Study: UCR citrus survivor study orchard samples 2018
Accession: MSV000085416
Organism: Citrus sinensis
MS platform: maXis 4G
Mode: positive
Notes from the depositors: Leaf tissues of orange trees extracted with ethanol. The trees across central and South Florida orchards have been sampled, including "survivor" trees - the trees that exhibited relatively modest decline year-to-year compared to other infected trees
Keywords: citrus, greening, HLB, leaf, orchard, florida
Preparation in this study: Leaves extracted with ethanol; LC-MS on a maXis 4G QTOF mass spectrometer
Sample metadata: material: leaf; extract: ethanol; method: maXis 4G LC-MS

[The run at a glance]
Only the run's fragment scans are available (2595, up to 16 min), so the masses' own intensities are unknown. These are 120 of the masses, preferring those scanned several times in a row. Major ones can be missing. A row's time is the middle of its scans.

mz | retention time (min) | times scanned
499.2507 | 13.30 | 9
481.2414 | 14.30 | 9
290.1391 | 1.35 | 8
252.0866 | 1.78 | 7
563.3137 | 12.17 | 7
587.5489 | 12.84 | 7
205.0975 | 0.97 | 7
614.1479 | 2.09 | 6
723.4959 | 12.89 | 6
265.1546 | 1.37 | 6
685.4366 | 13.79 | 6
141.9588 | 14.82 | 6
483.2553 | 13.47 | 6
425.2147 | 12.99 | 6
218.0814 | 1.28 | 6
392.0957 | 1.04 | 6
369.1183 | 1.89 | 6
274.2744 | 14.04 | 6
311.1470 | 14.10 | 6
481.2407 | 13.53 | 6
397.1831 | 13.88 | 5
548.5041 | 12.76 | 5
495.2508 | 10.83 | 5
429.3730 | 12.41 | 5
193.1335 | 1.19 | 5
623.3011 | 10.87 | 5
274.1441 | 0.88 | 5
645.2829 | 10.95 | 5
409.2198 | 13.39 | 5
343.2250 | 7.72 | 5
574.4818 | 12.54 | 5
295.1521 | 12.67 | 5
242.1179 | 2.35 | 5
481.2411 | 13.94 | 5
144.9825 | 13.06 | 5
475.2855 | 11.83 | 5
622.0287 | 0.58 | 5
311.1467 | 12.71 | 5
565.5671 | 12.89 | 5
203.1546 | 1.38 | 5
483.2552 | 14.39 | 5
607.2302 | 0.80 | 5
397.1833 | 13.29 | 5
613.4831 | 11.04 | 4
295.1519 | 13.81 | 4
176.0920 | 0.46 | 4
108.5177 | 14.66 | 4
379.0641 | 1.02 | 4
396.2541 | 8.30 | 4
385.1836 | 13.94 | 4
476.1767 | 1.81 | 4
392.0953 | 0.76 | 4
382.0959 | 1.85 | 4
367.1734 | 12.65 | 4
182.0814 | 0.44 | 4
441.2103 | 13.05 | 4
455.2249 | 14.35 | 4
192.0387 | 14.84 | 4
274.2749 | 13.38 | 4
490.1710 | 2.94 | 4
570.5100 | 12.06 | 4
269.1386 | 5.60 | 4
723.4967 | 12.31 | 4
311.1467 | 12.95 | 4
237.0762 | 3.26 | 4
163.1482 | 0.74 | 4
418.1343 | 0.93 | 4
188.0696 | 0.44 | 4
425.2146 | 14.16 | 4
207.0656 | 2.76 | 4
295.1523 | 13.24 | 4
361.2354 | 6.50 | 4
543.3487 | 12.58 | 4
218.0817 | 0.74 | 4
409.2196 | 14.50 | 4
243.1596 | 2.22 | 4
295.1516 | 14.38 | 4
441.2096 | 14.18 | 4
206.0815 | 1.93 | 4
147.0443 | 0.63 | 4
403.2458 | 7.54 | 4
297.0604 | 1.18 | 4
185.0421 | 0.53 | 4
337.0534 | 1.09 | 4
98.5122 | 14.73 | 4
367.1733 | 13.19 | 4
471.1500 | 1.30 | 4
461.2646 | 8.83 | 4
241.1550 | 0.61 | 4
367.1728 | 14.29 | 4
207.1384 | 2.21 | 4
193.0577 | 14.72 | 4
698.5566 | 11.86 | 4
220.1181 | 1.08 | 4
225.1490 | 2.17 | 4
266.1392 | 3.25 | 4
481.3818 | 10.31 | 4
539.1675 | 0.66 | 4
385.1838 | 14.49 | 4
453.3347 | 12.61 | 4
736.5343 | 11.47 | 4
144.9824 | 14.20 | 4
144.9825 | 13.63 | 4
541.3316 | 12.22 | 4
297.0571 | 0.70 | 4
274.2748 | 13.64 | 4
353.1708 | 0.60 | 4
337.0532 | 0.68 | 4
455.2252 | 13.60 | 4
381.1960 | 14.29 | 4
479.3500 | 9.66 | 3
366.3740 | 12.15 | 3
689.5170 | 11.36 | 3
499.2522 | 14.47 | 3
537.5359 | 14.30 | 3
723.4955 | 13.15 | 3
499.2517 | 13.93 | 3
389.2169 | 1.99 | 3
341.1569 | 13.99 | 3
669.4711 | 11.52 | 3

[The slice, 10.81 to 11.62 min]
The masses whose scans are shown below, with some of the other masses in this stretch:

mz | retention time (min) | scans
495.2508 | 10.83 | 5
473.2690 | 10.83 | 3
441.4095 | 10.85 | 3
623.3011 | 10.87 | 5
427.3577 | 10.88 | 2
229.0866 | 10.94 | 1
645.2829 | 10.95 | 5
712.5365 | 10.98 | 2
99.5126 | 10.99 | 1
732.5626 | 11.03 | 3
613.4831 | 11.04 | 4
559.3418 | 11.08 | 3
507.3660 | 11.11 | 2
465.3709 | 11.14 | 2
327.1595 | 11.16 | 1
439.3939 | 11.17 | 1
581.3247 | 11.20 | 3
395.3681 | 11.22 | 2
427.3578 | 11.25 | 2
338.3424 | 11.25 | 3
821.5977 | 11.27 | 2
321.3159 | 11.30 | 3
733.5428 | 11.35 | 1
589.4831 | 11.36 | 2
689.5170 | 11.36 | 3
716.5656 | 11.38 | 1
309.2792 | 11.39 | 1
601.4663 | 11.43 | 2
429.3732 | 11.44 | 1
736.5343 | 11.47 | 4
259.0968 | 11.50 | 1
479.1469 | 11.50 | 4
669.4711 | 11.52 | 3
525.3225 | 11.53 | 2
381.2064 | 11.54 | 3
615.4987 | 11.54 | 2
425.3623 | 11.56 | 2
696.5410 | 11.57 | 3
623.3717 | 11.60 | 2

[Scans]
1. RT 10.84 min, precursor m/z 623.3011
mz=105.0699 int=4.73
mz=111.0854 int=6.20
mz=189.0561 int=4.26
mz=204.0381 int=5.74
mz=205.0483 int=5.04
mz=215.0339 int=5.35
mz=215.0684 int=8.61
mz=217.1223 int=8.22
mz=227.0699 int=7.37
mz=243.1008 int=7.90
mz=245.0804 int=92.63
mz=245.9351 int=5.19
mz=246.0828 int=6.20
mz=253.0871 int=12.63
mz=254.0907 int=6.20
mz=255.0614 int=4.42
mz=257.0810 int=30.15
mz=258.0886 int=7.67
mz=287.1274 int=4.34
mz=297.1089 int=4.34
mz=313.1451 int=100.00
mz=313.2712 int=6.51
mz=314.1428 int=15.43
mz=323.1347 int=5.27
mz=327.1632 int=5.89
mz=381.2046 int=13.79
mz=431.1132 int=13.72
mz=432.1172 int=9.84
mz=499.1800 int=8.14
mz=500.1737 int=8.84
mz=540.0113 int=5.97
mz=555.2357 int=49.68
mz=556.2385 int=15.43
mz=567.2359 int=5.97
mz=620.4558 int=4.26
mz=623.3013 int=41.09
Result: Ion C39H43O7+, likely [M+H]+ of C39H42O7; structure open. Confidence 0.92.
Assigned peaks:
623.3013: precursor
431.1132: C25H19O7+
313.1451: C19H21O4+
287.1274: C17H19O4+
257.0810: C15H13O4+
253.0871: C16H13O3+
245.0804: C14H13O4+
227.0699: C14H11O3+
217.1223: C14H17O2+
215.0339: C12H7O4+
105.0699: C8H9+

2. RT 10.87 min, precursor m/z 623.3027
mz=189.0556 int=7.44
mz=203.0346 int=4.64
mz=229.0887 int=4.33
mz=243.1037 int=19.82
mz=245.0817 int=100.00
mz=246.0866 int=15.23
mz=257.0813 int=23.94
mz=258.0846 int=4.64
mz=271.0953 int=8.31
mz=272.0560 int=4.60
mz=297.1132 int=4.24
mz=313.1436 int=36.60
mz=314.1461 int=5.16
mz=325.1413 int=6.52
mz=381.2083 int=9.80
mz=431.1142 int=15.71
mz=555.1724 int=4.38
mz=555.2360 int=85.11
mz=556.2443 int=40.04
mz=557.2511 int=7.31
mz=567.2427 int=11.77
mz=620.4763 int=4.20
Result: Ion C39H43O7+, likely [M+H]+ of C39H42O7; structure open. Confidence 0.93.
Assigned peaks:
556.2443: C34H36O7+•
431.1142: C25H19O7+
313.1436: C19H21O4+
297.1132: C18H17O4+
257.0813: C15H13O4+
245.0817: C14H13O4+
203.0346: C11H7O4+
189.0556: C11H9O3+

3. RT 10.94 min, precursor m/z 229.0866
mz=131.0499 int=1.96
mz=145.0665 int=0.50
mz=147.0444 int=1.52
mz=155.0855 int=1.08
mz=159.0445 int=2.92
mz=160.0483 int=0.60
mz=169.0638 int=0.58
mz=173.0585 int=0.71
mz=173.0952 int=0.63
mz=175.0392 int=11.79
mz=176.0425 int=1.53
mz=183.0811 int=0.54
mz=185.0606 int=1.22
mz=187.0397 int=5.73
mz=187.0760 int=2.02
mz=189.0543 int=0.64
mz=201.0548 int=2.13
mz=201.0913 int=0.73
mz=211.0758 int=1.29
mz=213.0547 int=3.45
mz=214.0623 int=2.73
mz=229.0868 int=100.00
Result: The ion is C14H13O3+. Confidence 1.00. Likely class: Coumarins and derivatives.
Assigned peaks:
229.0868: precursor
214.0623: C13H10O3+•
213.0547: C13H9O3+ loss of CH4
211.0758: C14H11O2+ loss of H2O
201.0913: C13H13O2+ loss of CO
201.0548: C12H9O3+ loss of C2H4
189.0543: C11H9O3+ loss of C3H4
187.0760: C12H11O2+ loss of C2H2O
187.0397: C11H7O3+ loss of C3H6
185.0606: C12H9O2+ loss of C2H4O
183.0811: C13H11O+ loss of CH2O2
175.0392: C10H7O3+ loss of C4H6
159.0445: C10H7O2+ loss of C4H6O
155.0855: C12H11+ loss of C2H2O3
147.0444: C9H7O2+ loss of C5H6O
131.0499: C9H7O+ loss of C5H6O2

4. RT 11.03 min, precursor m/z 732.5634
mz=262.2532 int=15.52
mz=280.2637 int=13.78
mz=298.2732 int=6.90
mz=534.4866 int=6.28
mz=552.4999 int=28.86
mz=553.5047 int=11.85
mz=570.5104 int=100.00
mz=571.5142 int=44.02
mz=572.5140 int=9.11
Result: Ion C40H78NO10+, likely [M+H]+ of C40H77NO10; structure open. Confidence 0.96. Likely class: Sphingolipids.
Assigned peaks:
570.5104: C34H68NO5+
552.4999: C34H66NO4+
280.2637: C18H34NO+
262.2532: C18H32N+

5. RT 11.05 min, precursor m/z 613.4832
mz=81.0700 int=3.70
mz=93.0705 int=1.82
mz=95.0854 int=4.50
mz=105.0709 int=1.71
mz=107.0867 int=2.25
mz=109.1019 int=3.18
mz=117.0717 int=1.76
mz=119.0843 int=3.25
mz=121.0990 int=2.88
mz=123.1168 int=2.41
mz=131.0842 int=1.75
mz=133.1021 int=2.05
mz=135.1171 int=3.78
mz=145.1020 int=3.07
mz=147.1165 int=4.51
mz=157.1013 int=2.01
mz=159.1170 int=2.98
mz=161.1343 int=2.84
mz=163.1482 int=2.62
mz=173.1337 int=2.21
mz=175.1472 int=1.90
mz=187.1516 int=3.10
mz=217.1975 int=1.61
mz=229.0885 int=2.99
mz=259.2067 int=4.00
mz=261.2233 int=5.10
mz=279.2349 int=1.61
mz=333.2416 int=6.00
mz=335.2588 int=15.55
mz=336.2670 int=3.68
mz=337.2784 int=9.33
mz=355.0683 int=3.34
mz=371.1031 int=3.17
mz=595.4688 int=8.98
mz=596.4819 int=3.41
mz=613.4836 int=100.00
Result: Ion C39H65O5+, likely [M+H]+ of C39H64O5; structure open. Confidence 0.95. Likely class: Glycerolipids.
Assigned peaks:
613.4836: precursor
596.4819: C39H64O4+•
336.2670: C21H36O3+•
335.2588: C21H35O3+
333.2416: C21H33O3+
259.2067: C18H27O+
173.1337: C13H17+
163.1482: C12H19+
159.1170: C12H15+
157.1013: C12H13+
147.1165: C11H15+
145.1020: C11H13+
135.1171: C10H15+
133.1021: C10H13+
123.1168: C9H15+
109.1019: C8H13+
107.0867: C8H11+
105.0709: C8H9+
95.0854: C7H11+
93.0705: C7H9+
81.0700: C6H9+

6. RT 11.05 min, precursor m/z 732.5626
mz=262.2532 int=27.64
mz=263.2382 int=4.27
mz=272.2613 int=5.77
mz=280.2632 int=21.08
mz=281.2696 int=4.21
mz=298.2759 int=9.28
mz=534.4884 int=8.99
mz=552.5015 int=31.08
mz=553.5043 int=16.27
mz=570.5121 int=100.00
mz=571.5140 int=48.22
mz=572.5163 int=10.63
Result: Ion C40H78NO10+, likely [M+H]+ of C40H77NO10; structure open. Confidence 0.96. Likely class: Sphingolipids.
Assigned peaks:
570.5121: C34H68NO5+
552.5015: C34H66NO4+
534.4884: C34H64NO3+
280.2632: C18H34NO+
263.2382: C18H31O+
262.2532: C18H32N+

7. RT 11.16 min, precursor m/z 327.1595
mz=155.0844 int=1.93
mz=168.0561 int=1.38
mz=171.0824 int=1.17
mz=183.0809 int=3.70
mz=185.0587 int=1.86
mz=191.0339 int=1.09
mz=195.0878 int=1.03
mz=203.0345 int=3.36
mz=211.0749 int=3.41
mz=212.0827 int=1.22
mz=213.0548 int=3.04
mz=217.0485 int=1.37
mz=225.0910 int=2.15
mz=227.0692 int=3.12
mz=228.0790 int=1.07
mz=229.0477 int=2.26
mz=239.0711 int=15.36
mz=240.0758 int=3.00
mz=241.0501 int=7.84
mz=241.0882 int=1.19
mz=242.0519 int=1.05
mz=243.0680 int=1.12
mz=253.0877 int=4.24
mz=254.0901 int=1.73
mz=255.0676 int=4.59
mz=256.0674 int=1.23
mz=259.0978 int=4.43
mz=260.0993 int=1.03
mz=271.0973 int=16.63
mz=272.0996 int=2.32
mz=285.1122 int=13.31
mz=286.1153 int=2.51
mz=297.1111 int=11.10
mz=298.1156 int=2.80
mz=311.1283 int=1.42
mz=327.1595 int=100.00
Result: Ion C20H23O4+, likely [M+H]+ of C20H22O4; structure open. Confidence 1.00.
Assigned peaks:
327.1595: precursor
311.1283: C19H19O4+ loss of CH4
285.1122: C17H17O4+ loss of C3H6
271.0973: C16H15O4+ loss of C4H8
259.0978: C15H15O4+ loss of C5H8
241.0501: C14H9O4+ loss of C6H14
239.0711: C15H11O3+ loss of C5H12O
225.0910: C15H13O2+
213.0548: C13H9O3+
211.0749: C14H11O2+
203.0345: C11H7O4+
191.0339: C10H7O4+
183.0809: C13H11O+
Candidates for C20H22O4 [M+H]+, with the chance of each:
Dentatin, C=CC(C)(C)c1c2c(c(OC)c3ccc(=O)oc13)C=CC(C)(C)O2 0.29
C=CC(C)(C)c1c(OC)c2c(c3ccc(=O)oc13)OC(C)(C)C=C2 0.17
none of these 0.54

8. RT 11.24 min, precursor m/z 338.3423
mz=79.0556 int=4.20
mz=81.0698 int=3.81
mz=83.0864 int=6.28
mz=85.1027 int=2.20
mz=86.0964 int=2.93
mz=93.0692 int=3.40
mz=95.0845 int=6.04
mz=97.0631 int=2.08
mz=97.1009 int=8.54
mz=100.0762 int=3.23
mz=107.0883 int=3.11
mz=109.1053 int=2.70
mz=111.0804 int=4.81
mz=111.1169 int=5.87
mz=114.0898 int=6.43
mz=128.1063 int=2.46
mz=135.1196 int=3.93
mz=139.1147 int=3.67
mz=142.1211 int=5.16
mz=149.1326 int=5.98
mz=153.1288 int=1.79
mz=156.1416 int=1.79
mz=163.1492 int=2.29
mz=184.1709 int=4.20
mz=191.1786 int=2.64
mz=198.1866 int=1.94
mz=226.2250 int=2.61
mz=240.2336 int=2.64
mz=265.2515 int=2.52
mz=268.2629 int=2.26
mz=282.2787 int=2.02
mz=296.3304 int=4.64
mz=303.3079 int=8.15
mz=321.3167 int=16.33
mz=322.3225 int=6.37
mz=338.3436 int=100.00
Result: Ion C22H44NO+, likely [M+H]+ of C22H43NO; structure open. Confidence 0.95.
Assigned peaks:
338.3436: precursor
321.3167: C22H41O+ loss of NH3
296.3304: C20H42N+ loss of C2H2O
282.2787: C18H36NO+ loss of C4H8
268.2629: C17H34NO+ loss of C5H10
163.1492: C12H19+
149.1326: C11H17+
128.1063: C7H14NO+
111.1169: C8H15+
111.0804: C7H11O+
100.0762: C5H10NO+
97.1009: C7H13+
93.0692: C7H9+
86.0964: C5H12N+
83.0864: C6H11+
81.0698: C6H9+

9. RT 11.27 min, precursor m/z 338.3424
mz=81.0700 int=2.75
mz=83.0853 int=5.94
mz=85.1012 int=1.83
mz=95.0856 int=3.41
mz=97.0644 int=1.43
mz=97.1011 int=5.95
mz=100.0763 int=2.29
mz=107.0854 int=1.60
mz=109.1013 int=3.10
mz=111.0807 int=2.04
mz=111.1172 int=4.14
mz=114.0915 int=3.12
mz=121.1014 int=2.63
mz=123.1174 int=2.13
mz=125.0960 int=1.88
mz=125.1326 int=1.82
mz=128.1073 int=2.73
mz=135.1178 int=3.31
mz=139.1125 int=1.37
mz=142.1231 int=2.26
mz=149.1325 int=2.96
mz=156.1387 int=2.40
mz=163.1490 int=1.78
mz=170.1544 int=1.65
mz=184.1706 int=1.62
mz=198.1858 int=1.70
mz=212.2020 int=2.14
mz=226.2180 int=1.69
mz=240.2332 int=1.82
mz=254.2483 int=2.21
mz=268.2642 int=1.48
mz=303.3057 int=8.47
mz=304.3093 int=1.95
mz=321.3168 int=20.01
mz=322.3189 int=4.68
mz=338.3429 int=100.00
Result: [M+H]+ of FA 22:1 amide, C22H43NO; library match, given at the level the spectrum supports.
Assigned peaks:
338.3429: precursor
321.3168: C22H41O+ loss of NH3
303.3057: C22H39+ loss of H2O + NH3
268.2642: C17H34NO+ loss of C5H10
254.2483: C16H32NO+ loss of C6H12
240.2332: C15H30NO+ loss of C7H14
212.2020: C13H26NO+
198.1858: C12H24NO+
184.1706: C11H22NO+
170.1544: C10H20NO+
163.1490: C12H19+
156.1387: C9H18NO+
149.1325: C11H17+
142.1231: C8H16NO+
139.1125: C9H15O+
135.1178: C10H15+
128.1073: C7H14NO+
125.1326: C9H17+
125.0960: C8H13O+
123.1174: C9H15+
121.1014: C9H13+
114.0915: C6H12NO+
111.1172: C8H15+
111.0807: C7H11O+
109.1013: C8H13+
107.0854: C8H11+
100.0763: C5H10NO+
97.1011: C7H13+
97.0644: C6H9O+
95.0856: C7H11+
85.1012: C6H13+
83.0853: C6H11+
81.0700: C6H9+

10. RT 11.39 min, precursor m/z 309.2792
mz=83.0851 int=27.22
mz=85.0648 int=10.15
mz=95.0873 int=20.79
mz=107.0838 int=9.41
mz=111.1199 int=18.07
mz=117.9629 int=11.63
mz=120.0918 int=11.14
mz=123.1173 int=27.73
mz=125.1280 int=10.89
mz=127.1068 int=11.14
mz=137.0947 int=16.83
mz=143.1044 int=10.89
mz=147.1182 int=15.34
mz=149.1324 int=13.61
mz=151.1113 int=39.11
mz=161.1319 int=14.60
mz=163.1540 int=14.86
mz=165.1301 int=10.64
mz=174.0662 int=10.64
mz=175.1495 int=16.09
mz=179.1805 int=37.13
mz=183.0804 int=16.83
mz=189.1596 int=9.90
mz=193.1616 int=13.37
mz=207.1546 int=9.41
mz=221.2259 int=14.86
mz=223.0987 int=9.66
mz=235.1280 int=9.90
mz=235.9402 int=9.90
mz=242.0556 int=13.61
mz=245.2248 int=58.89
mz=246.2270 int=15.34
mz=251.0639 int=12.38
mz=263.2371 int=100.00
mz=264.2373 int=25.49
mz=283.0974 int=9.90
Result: Probably FA 18:2 ethyl ester, C20H36O2, as [M+H]+.

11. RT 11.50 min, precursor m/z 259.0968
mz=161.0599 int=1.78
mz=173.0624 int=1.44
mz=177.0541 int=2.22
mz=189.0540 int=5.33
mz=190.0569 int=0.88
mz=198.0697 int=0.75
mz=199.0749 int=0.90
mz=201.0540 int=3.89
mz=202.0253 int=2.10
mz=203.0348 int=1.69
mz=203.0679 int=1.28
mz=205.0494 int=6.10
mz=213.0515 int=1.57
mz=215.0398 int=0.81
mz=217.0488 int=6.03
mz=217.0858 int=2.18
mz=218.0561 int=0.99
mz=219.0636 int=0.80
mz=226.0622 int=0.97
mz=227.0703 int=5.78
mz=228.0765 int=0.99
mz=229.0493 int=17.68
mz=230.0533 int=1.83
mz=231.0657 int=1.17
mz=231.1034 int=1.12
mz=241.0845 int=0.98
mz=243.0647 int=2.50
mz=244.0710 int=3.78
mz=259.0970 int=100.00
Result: Ion C15H15O4+, likely [M+H]+ of C15H14O4; structure open. Confidence 0.91.
Assigned peaks:
259.0970: precursor
243.0647: C14H11O4+ loss of CH4
231.0657: C13H11O4+ loss of C2H4
229.0493: C13H9O4+ loss of C2H6
227.0703: C14H11O3+ loss of CH4O
217.0858: C13H13O3+ loss of C2H2O
205.0494: C11H9O4+ loss of C4H6
203.0348: C11H7O4+ loss of C4H8
201.0540: C12H9O3+ loss of C3H6O
199.0749: C13H11O2+ loss of C2H4O2
189.0540: C11H9O3+ loss of C4H6O
177.0541: C10H9O3+ loss of C5H6O
161.0599: C10H9O2+ loss of C5H6O2
Candidates for C15H14O4 [M+H]+, with the chance of each:
Xanthoxyletin, COc1c2c(cc3oc(=O)ccc13)OC(C)(C)C=C2 0.24
5-Methoxyseselin, COc1cc2c(c3oc(=O)ccc13)C=CC(C)(C)O2 0.07
none of these 0.69

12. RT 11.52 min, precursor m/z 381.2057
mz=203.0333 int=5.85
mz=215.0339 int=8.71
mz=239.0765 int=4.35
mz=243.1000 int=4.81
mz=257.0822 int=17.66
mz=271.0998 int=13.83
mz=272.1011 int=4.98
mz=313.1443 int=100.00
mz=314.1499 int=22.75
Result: Ion formula probably C22H30NaO4+. A better scan would help confirm this.

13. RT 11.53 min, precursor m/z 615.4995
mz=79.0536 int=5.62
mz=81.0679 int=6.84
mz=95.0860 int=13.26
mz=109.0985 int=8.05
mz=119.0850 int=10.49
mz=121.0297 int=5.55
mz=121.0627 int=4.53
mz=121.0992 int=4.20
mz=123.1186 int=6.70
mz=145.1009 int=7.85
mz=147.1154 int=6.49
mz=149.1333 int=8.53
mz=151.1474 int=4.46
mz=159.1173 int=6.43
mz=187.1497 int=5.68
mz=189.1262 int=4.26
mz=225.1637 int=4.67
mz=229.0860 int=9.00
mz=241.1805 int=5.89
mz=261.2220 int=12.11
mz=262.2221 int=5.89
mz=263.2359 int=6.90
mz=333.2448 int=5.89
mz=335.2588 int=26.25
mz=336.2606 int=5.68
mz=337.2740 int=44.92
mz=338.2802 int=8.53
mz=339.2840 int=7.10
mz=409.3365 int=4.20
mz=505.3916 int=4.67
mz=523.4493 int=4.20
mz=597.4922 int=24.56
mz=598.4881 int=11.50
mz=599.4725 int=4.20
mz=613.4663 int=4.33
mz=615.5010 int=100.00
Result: Ion formula probably C39H67O5+.
Assigned peaks:
615.5010: precursor
505.3916: C31H53O5+
337.2740: C21H37O3+
335.2588: C21H35O3+
261.2220: C18H29O+
241.1805: C14H25O3+
229.0860: C14H13O3+
225.1637: C17H21+
159.1173: C12H15+
151.1474: C11H19+
149.1333: C11H17+
145.1009: C11H13+
119.0850: C9H11+
95.0860: C7H11+
79.0536: C6H7+

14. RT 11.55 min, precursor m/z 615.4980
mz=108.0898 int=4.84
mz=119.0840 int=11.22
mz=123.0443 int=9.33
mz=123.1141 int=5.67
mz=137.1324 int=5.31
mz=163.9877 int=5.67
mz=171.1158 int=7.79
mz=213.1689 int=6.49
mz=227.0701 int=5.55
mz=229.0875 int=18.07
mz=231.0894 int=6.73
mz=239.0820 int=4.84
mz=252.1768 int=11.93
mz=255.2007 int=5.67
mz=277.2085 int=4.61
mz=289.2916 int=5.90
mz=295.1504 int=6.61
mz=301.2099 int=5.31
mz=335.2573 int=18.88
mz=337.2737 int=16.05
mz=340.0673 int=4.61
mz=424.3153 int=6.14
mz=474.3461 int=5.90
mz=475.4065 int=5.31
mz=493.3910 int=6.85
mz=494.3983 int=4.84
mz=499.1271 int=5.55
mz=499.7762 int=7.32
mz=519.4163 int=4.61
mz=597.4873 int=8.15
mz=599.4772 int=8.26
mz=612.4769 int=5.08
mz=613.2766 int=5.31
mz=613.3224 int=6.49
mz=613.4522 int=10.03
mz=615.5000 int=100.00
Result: Ion C39H67O5+, likely [M+H]+ of C39H66O5; structure open.

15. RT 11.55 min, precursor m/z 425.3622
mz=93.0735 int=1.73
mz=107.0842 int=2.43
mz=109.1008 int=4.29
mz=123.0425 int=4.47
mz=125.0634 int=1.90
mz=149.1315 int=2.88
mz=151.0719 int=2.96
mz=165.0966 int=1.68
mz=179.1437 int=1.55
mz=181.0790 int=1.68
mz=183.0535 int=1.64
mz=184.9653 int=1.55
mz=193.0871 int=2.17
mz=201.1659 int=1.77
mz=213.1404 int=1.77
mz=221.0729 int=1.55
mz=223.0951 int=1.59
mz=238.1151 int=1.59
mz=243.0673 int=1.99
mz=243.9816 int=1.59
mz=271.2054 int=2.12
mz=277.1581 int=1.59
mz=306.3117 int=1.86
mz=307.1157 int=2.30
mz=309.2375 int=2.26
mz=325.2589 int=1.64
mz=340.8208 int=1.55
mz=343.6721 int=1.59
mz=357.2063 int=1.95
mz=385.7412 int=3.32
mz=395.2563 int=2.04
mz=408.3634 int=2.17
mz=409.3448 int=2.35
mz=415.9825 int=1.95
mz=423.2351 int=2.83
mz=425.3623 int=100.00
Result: Ion formula probably C26H49O4+. A better scan would help confirm this.

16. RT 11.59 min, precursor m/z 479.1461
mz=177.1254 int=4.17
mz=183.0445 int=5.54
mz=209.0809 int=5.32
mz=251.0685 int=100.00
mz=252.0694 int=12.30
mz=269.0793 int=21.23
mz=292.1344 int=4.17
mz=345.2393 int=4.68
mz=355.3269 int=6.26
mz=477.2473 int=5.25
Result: Ion formula probably C28H24NaO6+. A better scan would help confirm this. Confidence 0.86.
Assigned peaks:
269.0793: C14H14NaO4+
251.0685: C14H12NaO3+
209.0809: C11H13O4+
183.0445: C12H7O2+

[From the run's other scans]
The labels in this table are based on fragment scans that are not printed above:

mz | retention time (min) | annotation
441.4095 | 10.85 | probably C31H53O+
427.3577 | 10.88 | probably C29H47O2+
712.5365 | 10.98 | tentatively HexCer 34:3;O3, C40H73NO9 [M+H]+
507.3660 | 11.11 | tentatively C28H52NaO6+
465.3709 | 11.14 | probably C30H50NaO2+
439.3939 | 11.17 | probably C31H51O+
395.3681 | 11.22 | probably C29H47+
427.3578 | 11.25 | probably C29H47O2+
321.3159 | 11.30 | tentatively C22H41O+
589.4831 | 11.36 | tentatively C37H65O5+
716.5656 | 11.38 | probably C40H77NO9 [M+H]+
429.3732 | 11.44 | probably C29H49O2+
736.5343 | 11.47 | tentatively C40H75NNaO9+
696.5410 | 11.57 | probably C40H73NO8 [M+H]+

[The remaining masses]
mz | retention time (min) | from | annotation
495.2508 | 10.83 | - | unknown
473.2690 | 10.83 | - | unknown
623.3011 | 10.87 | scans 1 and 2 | probably C39H42O7 [M+H]+
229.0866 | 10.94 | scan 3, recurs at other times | C14H13O3+ (perhaps background, or a peak's tail)
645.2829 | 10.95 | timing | probably [M+Na]+ of the molecule that gives 623.3011 (C39H42O7)
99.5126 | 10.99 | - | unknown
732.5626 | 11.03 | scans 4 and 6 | probably C40H77NO10 [M+H]+
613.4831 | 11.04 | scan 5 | probably C39H64O5 [M+H]+
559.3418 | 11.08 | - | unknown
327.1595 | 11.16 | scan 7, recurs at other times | probably C20H22O4 [M+H]+ (perhaps background, or a peak's tail)
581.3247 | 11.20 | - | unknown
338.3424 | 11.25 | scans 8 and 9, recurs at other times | putatively FA 22:1 amide, C22H43NO [M+H]+, usually a lab contaminant (perhaps background, or a peak's tail)
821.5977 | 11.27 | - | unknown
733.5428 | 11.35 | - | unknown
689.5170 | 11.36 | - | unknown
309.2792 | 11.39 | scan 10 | likely FA 18:2 ethyl ester, C20H36O2 [M+H]+
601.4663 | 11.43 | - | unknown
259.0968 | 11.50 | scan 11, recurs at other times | probably C15H14O4 [M+H]+ (perhaps background, or a peak's tail)
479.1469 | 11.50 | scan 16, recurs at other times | tentatively C28H24NaO6+ (perhaps background, or a peak's tail)
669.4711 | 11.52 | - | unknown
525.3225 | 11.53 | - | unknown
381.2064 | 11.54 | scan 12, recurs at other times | tentatively C22H30NaO4+ (perhaps background, or a peak's tail)
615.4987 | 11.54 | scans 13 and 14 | probably C39H66O5 [M+H]+
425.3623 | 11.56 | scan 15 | tentatively C26H49O4+
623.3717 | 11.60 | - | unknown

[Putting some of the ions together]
- At 10.87 min, 2 masses probably come from one molecule, C39H42O7: 623.3011 [M+H]+ and 645.2829 [M+Na]+.